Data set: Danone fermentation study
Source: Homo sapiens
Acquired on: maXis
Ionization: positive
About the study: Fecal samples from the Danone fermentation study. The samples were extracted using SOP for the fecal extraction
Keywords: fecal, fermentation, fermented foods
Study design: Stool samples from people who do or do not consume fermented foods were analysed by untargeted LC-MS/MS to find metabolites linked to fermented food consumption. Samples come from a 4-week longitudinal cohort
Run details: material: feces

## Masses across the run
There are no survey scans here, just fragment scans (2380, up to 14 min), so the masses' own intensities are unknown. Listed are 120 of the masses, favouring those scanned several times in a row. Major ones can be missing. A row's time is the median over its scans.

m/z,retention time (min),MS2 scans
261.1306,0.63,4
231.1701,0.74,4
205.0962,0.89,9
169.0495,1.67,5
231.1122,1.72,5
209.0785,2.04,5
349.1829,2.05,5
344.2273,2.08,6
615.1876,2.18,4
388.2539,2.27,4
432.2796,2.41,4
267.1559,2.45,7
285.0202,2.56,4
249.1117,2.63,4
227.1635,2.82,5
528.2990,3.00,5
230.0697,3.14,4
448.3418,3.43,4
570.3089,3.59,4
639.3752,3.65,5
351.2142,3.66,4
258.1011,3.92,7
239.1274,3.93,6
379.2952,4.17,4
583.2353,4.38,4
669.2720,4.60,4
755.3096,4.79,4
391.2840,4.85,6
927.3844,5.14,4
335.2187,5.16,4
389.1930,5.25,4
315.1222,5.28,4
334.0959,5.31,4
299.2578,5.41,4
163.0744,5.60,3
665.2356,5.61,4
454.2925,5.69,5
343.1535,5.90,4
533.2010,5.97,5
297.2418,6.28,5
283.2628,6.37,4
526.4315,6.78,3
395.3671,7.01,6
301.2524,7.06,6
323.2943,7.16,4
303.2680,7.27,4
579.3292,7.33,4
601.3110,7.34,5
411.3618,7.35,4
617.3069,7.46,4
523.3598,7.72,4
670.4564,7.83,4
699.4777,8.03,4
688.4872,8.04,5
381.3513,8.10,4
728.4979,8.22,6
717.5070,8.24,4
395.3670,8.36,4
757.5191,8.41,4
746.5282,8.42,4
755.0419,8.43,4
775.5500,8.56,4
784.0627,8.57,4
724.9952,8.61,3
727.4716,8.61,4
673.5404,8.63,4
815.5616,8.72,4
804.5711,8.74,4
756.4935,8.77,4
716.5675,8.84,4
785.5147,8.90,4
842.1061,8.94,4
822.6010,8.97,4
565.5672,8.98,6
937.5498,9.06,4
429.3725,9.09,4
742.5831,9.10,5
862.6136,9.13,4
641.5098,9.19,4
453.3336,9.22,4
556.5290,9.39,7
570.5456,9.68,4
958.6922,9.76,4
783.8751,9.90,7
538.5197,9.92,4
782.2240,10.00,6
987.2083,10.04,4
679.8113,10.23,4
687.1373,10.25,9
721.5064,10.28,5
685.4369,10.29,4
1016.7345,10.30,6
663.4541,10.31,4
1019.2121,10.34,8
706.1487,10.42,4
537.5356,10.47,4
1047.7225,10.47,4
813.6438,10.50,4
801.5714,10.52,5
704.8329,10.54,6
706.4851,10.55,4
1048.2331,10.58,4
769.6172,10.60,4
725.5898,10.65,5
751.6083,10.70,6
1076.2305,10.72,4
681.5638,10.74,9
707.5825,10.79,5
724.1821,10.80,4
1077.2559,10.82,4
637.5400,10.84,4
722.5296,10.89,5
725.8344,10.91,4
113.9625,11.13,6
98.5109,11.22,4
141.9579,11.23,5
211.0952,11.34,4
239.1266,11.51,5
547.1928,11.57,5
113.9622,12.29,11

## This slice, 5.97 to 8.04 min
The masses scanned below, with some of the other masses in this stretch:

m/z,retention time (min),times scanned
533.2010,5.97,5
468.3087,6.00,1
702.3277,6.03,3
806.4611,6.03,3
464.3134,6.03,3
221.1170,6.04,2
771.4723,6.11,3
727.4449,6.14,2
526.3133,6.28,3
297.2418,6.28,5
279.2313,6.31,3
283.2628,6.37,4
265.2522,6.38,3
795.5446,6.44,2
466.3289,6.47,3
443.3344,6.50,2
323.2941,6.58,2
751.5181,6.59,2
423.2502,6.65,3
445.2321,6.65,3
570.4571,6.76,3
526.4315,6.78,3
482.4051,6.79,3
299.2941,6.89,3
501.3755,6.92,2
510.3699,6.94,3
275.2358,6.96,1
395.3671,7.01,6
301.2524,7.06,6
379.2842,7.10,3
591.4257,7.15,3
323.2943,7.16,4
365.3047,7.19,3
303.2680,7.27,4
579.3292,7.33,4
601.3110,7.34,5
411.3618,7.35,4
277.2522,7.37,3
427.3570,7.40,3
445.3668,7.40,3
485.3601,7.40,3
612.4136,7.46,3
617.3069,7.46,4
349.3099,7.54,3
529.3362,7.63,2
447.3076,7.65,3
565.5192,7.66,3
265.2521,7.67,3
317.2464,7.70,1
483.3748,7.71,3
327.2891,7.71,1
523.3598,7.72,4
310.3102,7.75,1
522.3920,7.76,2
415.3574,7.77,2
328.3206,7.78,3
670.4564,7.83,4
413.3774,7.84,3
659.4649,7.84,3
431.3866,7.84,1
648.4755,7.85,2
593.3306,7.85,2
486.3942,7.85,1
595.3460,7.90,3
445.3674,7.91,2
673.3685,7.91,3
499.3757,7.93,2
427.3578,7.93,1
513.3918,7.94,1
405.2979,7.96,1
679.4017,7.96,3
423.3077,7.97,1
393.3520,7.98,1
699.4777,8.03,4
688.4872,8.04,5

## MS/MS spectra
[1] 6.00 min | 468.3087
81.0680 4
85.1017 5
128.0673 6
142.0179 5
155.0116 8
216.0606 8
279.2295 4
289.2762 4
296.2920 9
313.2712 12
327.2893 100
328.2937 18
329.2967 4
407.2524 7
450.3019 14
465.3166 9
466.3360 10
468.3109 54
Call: LPE 17:0, C22H46NO7P, [M+H]+; lysophosphatidylethanolamine by its class-specific fragments. The spectrum gives chain length, not branching or attachment site.
Annotated peaks: 296.2920: C19H38NO+; 313.2712: C19H37O3+; 407.2524: C20H40O6P+ (C2H7NO lost); 468.3109: C22H47NO7P+ precursor

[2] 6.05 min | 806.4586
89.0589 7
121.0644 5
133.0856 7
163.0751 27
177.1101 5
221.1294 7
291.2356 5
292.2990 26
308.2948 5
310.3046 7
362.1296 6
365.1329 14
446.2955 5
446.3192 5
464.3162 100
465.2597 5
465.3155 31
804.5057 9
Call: By mass alone: 133.0856 C6H13O3+, 121.0644 C8H9O+, 89.0589 C4H9O2+.

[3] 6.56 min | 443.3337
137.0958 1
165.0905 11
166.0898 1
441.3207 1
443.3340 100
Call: Likely formula C23H48O6 ([M+Na]+, ion C23H48NaO6+). Likely class: Organooxygen compounds. Another ion of the same compound would help confirm this.
Annotated peaks: 137.0958: C9H13O+; 165.0905: C10H13O2+; 443.3340: C23H48NaO6+ precursor

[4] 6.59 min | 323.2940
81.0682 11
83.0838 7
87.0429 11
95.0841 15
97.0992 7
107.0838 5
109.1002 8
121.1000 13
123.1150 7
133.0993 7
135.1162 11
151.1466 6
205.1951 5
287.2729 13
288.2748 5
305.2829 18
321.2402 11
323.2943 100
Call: Ion formula C21H39O2+; adduct and structure open.
Annotated peaks: 87.0429: C4H7O2+; 95.0841: C7H11+; 109.1002: C8H13+; 121.1000: C9H13+; 135.1162: C10H15+; 151.1466: C11H19+; 287.2729: C21H35+ (2 H2O lost); 305.2829: C21H37O+ (H2O lost); 323.2943: C21H39O2+ precursor

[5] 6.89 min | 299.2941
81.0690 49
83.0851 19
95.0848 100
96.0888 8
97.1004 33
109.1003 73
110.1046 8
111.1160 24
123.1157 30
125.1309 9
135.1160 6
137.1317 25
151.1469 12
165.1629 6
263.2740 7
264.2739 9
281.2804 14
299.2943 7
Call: Ion formula C19H39O2+; adduct and structure open.
Annotated peaks: 81.0690: C6H9+; 83.0851: C6H11+; 95.0848: C7H11+; 97.1004: C7H13+; 109.1003: C8H13+; 111.1160: C8H15+; 123.1157: C9H15+; 125.1309: C9H17+; 135.1160: C10H15+; 137.1317: C10H17+; 151.1469: C11H19+; 299.2943: C19H39O2+ precursor

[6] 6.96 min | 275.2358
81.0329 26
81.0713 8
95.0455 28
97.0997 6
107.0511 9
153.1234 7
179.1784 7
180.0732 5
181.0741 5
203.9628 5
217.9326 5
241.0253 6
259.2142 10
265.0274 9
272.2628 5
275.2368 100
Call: Ion formula C19H31O+; adduct and structure open. This scan alone may not settle the call.

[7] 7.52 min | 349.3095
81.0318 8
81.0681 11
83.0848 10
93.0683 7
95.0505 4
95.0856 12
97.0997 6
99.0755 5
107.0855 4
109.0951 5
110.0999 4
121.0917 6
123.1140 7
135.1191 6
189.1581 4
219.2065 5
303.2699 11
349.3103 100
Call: By mass alone: 107.0855 C8H11+, 95.0856 C7H11+, 83.0848 C6H11+.

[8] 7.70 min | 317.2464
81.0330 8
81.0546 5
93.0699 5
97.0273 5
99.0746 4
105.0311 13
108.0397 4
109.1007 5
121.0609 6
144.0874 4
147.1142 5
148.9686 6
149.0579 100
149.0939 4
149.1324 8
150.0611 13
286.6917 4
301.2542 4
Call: Ion formula probably C21H33O2+. This scan alone may not settle the call.
Annotated peaks: 81.0330: C5H5O+; 93.0699: C7H9+; 97.0273: C5H5O2+; 109.1007: C8H13+; 149.0579: C9H9O2+; 149.1324: C11H17+

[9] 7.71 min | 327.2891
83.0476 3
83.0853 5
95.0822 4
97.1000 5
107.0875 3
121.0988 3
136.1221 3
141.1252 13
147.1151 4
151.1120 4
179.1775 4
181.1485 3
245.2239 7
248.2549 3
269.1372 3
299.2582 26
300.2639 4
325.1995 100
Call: Ion formula probably C20H39O3+. This scan alone may not settle the call. Some main peaks are unassigned, so the spectrum may be mixed.

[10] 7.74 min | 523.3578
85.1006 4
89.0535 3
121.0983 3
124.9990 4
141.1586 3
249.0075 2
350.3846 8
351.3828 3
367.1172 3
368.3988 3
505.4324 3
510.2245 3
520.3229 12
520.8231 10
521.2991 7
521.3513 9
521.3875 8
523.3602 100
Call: Ion formula probably C28H52NaO7+. This scan alone may not settle the call.

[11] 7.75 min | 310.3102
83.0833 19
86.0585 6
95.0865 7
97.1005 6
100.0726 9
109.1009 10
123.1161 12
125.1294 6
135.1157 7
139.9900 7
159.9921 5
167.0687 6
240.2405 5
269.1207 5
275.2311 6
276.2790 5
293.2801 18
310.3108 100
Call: By mass alone: 123.1161 C9H15+, 109.1009 C8H13+, 97.1005 C7H13+.

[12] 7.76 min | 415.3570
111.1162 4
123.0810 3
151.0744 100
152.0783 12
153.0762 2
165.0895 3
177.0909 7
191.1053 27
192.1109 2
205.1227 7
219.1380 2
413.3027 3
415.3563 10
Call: Ion formula probably C28H47O2+. This scan alone may not settle the call.
Chance of each structure for C28H46O2 [M+H]+: CC(C)=CCCC(C)CCCC(C)CCCC1(C)CCc2cc(O)c(C)c(C)c2O1: 5%; CC(C)=CCCC(C)CCCC(C)CCCC1(C)CCc2c(C)c(O)cc(C)c2O1: 3%; CC(=CCCC1(C)CCc2cc(O)c(C)c(C)c2O1)CCCC(C)CCCC(C)C: 3%; CC(=CCCC(C)CCCC1(C)CCc2c(C)c(O)cc(C)c2O1)CCCC(C)C: 3%; CC(=CCCC(C)CCCC1(C)CCc2cc(O)c(C)c(C)c2O1)CCCC(C)C: 3%; something else: 83%
Annotated peaks: 111.1162: C8H15+; 151.0744: C9H11O2+; 177.0909: C11H13O2+; 191.1053: C12H15O2+; 415.3563: C28H47O2+ precursor

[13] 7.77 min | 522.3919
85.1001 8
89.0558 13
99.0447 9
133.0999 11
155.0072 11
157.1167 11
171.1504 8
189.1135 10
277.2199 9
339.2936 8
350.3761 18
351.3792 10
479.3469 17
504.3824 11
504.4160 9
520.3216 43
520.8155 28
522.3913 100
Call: Ion formula probably C27H57NO6P+.

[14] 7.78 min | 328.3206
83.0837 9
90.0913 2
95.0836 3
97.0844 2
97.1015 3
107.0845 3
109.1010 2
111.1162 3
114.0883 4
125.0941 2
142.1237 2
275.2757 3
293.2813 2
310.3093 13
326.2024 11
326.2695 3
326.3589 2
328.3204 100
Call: Ion formula C20H42NO2+; adduct and structure open.

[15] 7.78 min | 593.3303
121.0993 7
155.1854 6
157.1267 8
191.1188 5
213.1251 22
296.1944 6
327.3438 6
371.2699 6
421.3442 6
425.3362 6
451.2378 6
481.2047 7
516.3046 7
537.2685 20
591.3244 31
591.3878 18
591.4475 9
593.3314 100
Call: No annotation.

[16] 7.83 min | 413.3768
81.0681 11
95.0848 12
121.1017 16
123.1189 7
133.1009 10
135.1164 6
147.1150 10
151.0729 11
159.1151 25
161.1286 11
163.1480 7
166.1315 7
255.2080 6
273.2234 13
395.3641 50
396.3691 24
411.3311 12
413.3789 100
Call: Precursor loses H2O to 395.3641. By mass alone: 135.1164 C10H15+, 133.1009 C10H13+, 95.0848 C7H11+.

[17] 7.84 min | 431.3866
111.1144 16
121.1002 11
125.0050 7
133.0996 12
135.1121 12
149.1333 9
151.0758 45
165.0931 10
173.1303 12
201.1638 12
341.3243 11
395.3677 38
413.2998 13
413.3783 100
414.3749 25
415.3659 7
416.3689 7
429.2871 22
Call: Ion formula C29H51O2+; adduct and structure open. This scan alone may not settle the call.

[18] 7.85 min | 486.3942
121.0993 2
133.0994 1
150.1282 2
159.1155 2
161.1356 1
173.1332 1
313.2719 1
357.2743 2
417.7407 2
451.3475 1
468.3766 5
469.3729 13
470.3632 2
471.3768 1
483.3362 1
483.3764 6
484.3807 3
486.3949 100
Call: By mass alone: 159.1155 C12H15+.

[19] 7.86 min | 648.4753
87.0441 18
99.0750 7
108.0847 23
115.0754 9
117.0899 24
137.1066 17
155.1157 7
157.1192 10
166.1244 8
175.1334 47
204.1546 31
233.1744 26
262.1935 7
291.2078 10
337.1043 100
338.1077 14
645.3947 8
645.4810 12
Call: By mass alone: 137.1066 C8H13N2+, 115.0754 C6H11O2+, 87.0441 C4H7O2+.

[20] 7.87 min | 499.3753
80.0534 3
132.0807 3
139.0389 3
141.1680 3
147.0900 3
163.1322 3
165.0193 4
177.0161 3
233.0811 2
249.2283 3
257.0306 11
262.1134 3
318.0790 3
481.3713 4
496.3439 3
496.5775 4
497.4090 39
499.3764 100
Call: By mass alone: 163.1322 C8H19O3+, 132.0807 C9H10N+.

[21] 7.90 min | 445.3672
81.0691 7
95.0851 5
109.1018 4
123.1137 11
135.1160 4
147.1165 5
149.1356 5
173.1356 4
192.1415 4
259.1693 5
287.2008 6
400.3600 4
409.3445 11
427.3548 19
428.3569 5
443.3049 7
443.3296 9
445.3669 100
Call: Ion formula C29H49O3+; adduct and structure open.

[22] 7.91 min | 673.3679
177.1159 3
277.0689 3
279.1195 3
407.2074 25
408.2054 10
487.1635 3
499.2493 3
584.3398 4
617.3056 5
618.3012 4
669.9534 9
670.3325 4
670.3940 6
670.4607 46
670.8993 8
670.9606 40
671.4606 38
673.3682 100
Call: Ion formula probably C39H54NaO8+. Another ion of the same compound would help confirm this.

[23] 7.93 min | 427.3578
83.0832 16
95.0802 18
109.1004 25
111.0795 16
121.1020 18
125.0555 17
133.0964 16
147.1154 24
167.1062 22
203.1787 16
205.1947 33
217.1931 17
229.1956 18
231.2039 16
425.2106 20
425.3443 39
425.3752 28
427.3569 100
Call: Ion formula probably C29H47O2+. This scan alone may not settle the call.

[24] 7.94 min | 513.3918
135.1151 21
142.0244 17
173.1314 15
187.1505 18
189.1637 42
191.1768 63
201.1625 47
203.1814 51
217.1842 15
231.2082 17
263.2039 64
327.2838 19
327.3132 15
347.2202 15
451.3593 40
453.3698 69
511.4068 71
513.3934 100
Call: Ion formula probably C33H53O4+. Some main peaks are unassigned, so the spectrum may be mixed.

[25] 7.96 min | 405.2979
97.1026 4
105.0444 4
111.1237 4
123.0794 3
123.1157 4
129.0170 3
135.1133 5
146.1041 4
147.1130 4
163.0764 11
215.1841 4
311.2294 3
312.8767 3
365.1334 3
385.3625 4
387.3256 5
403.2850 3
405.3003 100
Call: By mass alone: 123.1157 C9H15+, 105.0444 C6H5N2+.

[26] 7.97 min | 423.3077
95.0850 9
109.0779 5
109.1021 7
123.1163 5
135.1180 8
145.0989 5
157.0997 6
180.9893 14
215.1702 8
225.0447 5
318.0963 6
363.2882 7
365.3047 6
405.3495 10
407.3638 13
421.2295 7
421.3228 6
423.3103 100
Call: By mass alone: 157.0997 C12H13+, 123.1163 C9H15+, 95.0850 C7H11+.

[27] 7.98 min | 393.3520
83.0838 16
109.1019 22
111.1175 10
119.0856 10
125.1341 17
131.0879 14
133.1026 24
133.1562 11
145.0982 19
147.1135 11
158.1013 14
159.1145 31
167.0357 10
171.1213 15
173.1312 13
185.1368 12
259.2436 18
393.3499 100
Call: Ion formula probably C29H45+. This scan alone may not settle the call.

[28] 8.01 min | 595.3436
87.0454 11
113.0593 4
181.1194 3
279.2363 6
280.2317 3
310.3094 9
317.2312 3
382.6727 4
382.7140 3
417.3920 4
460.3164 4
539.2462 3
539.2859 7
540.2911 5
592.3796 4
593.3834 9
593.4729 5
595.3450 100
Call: Ion formula probably C30H52NaO10+. Another ion of the same compound would help confirm this.

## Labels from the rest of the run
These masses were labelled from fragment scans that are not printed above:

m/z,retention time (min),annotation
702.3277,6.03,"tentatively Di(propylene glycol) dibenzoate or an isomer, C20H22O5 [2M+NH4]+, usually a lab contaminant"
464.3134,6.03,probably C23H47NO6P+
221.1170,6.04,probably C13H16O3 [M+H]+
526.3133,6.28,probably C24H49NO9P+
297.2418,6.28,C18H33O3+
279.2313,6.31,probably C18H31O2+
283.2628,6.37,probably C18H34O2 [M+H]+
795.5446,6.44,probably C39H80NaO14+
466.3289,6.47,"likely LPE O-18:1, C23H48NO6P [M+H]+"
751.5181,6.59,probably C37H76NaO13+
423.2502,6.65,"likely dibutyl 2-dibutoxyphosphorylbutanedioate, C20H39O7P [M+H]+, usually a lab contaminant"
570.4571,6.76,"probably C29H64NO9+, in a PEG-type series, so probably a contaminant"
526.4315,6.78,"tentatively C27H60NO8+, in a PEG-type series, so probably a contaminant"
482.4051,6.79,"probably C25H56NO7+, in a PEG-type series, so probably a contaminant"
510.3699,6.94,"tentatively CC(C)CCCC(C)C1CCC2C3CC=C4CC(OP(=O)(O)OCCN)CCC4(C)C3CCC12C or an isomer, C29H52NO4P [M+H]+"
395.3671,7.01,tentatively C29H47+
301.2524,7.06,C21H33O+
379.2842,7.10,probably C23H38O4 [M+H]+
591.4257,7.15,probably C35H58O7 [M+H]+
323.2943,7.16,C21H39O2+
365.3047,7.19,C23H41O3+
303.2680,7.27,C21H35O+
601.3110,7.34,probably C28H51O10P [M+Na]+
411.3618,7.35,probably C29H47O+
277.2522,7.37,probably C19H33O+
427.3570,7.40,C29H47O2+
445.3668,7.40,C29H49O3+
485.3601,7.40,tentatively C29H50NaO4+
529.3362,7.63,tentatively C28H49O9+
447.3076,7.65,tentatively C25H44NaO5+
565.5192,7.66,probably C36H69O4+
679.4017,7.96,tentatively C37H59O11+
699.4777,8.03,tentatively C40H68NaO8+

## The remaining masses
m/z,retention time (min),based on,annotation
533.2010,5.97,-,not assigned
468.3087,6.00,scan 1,"LPE 17:0, C22H46NO7P [M+H]+"
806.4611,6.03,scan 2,not assigned
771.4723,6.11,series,"likely a PEG-type polymer or detergent, one of a series 44.026 Da apart in neutral mass"
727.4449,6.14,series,"likely a PEG-type polymer or detergent, one of a series 44.026 Da apart in neutral mass"
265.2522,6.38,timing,probably [M+H-H2O]+ of the molecule that gives 283.2628 (C18H34O2)
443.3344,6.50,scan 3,probably C23H48O6 [M+Na]+
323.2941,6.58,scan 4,C21H39O2+
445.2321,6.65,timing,"probably [M+Na]+ of the molecule that gives 423.2502 (likely dibutyl 2-dibutoxyphosphorylbutanedioate), usually a lab contaminant"
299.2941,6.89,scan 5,C19H39O2+
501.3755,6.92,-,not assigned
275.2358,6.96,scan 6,probably C19H31O+
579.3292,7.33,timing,probably [M+H]+ of the molecule that gives 601.3110 (C28H51O10P)
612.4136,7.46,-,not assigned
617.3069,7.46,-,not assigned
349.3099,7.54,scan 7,not assigned
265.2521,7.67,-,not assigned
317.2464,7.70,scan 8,tentatively C21H33O2+
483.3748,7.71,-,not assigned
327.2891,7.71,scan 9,tentatively C20H39O3+ (the spectrum may be mixed)
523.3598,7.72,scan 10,tentatively C28H52NaO7+
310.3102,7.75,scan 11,not assigned
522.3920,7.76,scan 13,tentatively C27H57NO6P+
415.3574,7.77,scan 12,tentatively C28H47O2+
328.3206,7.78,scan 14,probably C20H42NO2+
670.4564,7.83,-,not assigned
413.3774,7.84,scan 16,not assigned
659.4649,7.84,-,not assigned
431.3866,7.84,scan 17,probably C29H51O2+
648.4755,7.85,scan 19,not assigned
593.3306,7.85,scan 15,not assigned
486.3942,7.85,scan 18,not assigned
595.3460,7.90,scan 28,tentatively C30H52NaO10+
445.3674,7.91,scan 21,probably C29H49O3+
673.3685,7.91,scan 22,tentatively C39H54NaO8+
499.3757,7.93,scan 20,not assigned
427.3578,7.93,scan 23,tentatively C29H47O2+
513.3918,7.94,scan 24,tentatively C33H53O4+ (the spectrum may be mixed)
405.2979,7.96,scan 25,not assigned
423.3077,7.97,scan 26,not assigned
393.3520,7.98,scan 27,tentatively C29H45+
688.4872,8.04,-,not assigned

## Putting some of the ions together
- At 6.37 min, 2 masses probably come from one molecule, C18H34O2: 283.2628 [M+H]+ and 265.2522 [M+H-H2O]+.
- At 6.65 min, 2 masses probably come from one molecule, likely dibutyl 2-dibutoxyphosphorylbutanedioate (C20H39O7P), usually a lab contaminant: 423.2502 [M+H]+ and 445.2321 [M+Na]+.
- At 7.34 min, 2 masses probably come from one molecule, C28H51O10P: 601.3110 [M+Na]+ and 579.3292 [M+H]+.